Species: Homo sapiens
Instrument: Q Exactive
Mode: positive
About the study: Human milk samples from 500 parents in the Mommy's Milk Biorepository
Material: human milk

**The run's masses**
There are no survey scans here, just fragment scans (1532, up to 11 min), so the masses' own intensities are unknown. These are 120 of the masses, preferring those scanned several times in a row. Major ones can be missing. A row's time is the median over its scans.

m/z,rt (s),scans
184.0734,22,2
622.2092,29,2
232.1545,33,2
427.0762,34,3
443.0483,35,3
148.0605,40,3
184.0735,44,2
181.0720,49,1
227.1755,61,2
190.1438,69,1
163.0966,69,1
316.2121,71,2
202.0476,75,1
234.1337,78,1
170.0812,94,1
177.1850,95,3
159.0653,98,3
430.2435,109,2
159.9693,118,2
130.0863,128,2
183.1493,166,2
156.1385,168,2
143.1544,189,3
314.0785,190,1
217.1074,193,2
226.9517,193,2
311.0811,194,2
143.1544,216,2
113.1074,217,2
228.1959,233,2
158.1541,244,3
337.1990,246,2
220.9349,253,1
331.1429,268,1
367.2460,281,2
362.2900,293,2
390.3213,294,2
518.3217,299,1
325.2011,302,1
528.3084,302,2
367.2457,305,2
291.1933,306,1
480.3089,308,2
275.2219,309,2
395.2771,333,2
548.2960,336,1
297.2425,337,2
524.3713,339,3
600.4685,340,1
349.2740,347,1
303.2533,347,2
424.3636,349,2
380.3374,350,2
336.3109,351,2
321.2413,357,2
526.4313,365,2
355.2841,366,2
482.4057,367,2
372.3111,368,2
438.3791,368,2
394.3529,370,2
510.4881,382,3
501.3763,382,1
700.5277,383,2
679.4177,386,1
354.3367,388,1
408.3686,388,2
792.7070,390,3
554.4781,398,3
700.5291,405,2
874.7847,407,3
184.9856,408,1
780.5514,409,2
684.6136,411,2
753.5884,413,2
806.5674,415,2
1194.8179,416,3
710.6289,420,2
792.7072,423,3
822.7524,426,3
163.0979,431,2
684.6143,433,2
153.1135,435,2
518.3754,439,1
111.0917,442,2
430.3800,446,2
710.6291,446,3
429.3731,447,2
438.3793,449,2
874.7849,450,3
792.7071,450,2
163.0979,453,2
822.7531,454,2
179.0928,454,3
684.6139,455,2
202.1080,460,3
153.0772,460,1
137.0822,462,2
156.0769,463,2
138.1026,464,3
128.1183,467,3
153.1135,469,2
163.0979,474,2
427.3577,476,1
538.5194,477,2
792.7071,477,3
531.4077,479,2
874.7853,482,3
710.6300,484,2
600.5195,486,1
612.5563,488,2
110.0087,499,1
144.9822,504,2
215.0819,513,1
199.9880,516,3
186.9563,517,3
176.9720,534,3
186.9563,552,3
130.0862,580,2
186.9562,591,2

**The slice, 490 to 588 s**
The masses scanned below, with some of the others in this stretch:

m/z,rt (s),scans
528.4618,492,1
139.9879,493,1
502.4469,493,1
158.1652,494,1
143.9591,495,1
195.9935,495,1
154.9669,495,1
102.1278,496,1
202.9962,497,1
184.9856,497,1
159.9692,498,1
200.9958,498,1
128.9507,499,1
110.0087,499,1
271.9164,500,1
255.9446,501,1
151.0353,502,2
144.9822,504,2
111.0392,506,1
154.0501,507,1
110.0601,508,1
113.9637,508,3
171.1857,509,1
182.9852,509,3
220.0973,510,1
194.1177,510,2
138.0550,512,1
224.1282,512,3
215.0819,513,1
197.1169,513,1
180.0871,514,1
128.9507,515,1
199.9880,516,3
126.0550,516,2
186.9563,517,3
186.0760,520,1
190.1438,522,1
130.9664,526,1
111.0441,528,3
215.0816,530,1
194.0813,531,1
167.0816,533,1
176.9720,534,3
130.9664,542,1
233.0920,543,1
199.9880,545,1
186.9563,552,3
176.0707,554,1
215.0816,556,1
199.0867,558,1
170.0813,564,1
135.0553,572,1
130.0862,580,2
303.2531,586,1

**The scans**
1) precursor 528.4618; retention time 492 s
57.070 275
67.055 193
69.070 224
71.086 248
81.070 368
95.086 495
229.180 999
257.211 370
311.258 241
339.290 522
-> [M+NH4]+ of DG 28:1, C31H58O5 (rule-based lipid annotation). Only the total of carbons and double bonds is known.
Fragment ions: m/z 339.290 C21H39O3+ loss of C10H23NO2 | m/z 311.258 C19H35O3+ | m/z 257.211 C15H29O3+ | m/z 229.180 C13H25O3+ | m/z 95.086 C7H11+ | m/z 81.070 C6H9+ | m/z 71.086 C5H11+ | m/z 69.070 C5H9+ | m/z 67.055 C5H7+ | m/z 57.070 C4H9+

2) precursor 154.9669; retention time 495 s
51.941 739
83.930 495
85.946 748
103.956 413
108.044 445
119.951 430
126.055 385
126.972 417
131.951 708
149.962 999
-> Likely inorganic or metal-containing ion. Confidence 0.80.

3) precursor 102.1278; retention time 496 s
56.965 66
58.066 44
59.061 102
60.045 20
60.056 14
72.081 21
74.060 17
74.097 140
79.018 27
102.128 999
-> Likely formula C6H15N ([M+H]+, ion C6H16N+).

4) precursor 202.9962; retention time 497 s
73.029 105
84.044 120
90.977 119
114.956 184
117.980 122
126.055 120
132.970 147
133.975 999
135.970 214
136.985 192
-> Likely inorganic or metal-containing ion. Confidence 0.80.

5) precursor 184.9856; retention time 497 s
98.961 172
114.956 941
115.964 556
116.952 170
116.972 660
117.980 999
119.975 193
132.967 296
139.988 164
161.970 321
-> Likely inorganic or metal-containing ion. Confidence 0.80.

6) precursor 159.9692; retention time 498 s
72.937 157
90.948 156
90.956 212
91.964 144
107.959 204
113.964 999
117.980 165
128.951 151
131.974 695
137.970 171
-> Likely inorganic or metal-containing ion. Confidence 0.80.

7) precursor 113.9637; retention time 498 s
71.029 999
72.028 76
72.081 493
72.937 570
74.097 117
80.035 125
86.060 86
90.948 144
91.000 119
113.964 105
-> Unknown.

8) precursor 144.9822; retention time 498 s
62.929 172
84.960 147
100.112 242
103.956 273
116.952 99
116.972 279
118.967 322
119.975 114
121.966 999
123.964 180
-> Likely inorganic or metal-containing ion. Confidence 0.80.

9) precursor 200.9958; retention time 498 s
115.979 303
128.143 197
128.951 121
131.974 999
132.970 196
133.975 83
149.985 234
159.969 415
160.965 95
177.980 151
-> Likely inorganic or metal-containing ion. Confidence 0.80.

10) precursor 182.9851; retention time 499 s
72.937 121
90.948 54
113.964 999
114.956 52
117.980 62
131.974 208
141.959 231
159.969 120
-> Likely inorganic or metal-containing ion. Confidence 0.80.

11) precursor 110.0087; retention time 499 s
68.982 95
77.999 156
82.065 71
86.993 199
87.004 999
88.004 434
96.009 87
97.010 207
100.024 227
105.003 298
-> Likely magnesium adduct ion: MgC3H4NO2+. Confidence 0.94.

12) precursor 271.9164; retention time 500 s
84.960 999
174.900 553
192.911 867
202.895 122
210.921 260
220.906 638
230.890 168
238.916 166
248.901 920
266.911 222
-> Likely inorganic or metal-containing ion. Confidence 0.80.

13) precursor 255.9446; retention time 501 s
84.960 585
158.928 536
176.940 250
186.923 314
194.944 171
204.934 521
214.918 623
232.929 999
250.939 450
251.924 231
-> Likely inorganic or metal-containing ion. Confidence 0.80.

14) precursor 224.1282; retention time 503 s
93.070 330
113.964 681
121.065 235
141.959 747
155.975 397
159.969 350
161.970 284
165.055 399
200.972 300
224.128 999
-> Composition C12H18NO3+; not identified further. This scan alone may not settle the call. Much of the strong signal is not assigned to this ion.

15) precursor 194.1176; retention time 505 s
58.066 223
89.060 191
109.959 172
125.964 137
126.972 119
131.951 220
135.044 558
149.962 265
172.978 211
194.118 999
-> Composition C11H16NO2+; not identified further. This scan alone may not settle the call.

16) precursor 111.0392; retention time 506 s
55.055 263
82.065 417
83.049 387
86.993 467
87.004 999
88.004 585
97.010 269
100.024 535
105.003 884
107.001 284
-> No annotation.

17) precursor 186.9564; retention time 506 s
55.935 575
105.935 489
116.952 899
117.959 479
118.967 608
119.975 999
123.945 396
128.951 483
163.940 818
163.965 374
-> Likely inorganic or metal-containing ion. Confidence 0.80.

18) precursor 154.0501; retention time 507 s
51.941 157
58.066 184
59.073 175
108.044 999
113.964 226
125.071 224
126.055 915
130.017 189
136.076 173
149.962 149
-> Mass differences fit CO to 126.055, CH2O2 to 108.044. Tentative formulas, best first: C7H8NO3+, score 0.88. Top candidate: [M+H]+ of C7H7NO3. If C7H8NO3+: assigned product ions: 126.055 C6H8NO2+, 108.044 C6H6NO+.

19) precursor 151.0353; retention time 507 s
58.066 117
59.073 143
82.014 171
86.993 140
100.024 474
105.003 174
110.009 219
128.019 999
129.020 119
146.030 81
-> Likely magnesium adduct ion: MgC5H7N2O2+. This scan alone may not settle the call. Confidence 0.77.

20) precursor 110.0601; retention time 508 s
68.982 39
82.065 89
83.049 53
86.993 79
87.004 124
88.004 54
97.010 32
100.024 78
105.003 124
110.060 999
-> Composition C6H8NO+; not identified further. May be an in-source fragment.

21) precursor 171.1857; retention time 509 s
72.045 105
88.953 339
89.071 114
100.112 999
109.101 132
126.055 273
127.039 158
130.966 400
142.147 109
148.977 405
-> Composition C10H23N2+; not identified further. This scan alone may not settle the call. Much of the strong signal is not assigned to this ion.

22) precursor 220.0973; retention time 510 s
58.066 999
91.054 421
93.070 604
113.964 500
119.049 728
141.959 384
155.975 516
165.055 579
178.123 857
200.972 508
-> Tentative composition C12H14NO3+. The call may need more than this one scan. Confidence 0.67.
Fragment ions: m/z 165.055 C9H9O3+ loss of C3H5N | m/z 119.049 C8H7O+ loss of C4H7NO2 | m/z 93.070 C7H9+ loss of C5H5NO3 | m/z 91.054 C7H7+ loss of C5H7NO3 | m/z 58.066 C3H8N+ loss of C9H6O3

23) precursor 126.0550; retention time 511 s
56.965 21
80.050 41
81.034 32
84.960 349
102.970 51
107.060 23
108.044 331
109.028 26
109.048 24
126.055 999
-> Likely formula C6H7NO2 ([M+H]+, ion C6H8NO2+).

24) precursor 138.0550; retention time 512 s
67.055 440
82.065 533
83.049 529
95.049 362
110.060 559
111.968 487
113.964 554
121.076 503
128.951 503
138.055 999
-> Tentative composition C7H8NO2+.

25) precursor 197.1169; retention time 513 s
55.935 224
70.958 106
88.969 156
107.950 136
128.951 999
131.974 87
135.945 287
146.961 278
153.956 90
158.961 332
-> Tentative composition C11H17O3+. This scan alone may not settle the call. Much of the strong signal is not assigned to this ion.

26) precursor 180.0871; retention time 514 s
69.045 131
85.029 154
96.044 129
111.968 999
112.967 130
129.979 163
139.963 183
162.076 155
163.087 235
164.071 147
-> Likely formula C6H13NO5 ([M+H]+, ion C6H14NO5+). Much of the strong signal is not assigned to this ion.

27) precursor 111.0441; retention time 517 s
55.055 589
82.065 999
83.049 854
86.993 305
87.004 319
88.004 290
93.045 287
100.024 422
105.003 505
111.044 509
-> Mass differences fit CO to 83.049. Low-mass fragments fit 83.049 C5H7O+, 55.055 C4H7+.

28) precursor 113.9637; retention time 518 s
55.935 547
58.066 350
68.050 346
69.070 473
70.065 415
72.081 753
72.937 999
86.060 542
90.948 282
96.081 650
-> Likely iron adduct ion: FeC2H4NO+. This scan alone may not settle the call. Confidence 0.95.

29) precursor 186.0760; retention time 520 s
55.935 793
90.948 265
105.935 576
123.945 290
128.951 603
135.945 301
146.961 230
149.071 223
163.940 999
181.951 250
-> Likely inorganic or metal-containing ion. This scan alone may not settle the call. Confidence 0.76.

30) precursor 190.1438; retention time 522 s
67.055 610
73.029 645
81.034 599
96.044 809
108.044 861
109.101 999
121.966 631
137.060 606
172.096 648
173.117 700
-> Composition C9H20NO3+; not identified further.

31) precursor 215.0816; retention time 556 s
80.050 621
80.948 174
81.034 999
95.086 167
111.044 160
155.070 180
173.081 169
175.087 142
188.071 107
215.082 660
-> Composition C12H11N2O2+; not identified further. This scan alone may not settle the call. Confidence 0.96.
Fragment ions: m/z 215.082 C12H11N2O2+ (precursor) | m/z 188.071 C11H10NO2+ loss of HCN | m/z 111.044 C6H7O2+ loss of C6H4N2 | m/z 81.034 C5H5O+ loss of C7H6N2O | m/z 80.050 C5H6N+ loss of C7H5NO2

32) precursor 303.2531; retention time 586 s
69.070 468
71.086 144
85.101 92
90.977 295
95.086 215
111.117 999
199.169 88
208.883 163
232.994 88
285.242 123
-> Tentatively the lipid MG 14:0 (C17H34O4, [M+H]+). Confidence 0.60.
Fragment ions: m/z 199.169 C12H23O2+ loss of C5H12O2 | m/z 111.117 C8H15+ loss of C9H20O4 | m/z 95.086 C7H11+ | m/z 85.101 C6H13+ | m/z 71.086 C5H11+ | m/z 69.070 C5H9+

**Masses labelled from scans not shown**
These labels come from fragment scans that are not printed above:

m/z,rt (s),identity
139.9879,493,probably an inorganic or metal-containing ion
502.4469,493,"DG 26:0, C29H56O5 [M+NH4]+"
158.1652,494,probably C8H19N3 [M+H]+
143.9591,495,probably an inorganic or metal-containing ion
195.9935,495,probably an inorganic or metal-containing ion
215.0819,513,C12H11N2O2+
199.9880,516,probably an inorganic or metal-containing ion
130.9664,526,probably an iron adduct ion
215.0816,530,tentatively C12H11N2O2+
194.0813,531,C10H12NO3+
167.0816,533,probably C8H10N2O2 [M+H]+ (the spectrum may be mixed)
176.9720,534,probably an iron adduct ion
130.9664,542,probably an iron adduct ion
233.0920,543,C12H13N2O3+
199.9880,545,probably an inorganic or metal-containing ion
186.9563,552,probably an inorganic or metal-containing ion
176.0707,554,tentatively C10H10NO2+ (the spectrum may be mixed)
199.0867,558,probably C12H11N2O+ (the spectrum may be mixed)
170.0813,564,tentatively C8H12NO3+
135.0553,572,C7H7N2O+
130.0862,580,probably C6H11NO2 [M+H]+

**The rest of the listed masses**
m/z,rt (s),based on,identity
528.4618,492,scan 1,"DG 28:1, C31H58O5 [M+NH4]+"
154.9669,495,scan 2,probably an inorganic or metal-containing ion
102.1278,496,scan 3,probably C6H15N [M+H]+
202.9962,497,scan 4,probably an inorganic or metal-containing ion
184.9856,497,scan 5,probably an inorganic or metal-containing ion
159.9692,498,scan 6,probably an inorganic or metal-containing ion
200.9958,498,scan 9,probably an inorganic or metal-containing ion
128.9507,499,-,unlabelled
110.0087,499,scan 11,probably a magnesium adduct ion
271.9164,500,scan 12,probably an inorganic or metal-containing ion
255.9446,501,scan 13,probably an inorganic or metal-containing ion
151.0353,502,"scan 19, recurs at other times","probably a magnesium adduct ion (perhaps background, or a peak's tail)"
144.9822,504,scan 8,probably an inorganic or metal-containing ion
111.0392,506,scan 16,unlabelled
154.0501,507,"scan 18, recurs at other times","unlabelled (perhaps background, or a peak's tail)"
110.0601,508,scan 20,probably C6H8NO+
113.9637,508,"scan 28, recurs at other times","probably an iron adduct ion (perhaps background, or a peak's tail)"
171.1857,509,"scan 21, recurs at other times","probably C10H23N2+ (the spectrum may be mixed) (perhaps background, or a peak's tail)"
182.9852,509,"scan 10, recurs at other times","probably an inorganic or metal-containing ion (perhaps background, or a peak's tail)"
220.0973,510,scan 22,tentatively C12H14NO3+
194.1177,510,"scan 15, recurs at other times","probably C11H16NO2+ (perhaps background, or a peak's tail)"
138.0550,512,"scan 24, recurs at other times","tentatively C7H8NO2+ (perhaps background, or a peak's tail)"
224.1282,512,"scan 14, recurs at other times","probably C12H18NO3+ (the spectrum may be mixed) (perhaps background, or a peak's tail)"
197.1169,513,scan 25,tentatively C11H17O3+ (the spectrum may be mixed)
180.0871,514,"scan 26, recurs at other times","probably C6H13NO5 [M+H]+ (the spectrum may be mixed) (perhaps background, or a peak's tail)"
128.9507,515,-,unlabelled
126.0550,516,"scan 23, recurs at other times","probably C6H7NO2 [M+H]+ (perhaps background, or a peak's tail)"
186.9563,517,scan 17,probably an inorganic or metal-containing ion
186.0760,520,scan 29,probably an inorganic or metal-containing ion
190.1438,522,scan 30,probably C9H20NO3+
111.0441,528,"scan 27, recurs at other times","unlabelled (perhaps background, or a peak's tail)"
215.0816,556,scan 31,probably C12H11N2O2+
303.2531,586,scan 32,"tentatively MG 14:0, C17H34O4 [M+H]+"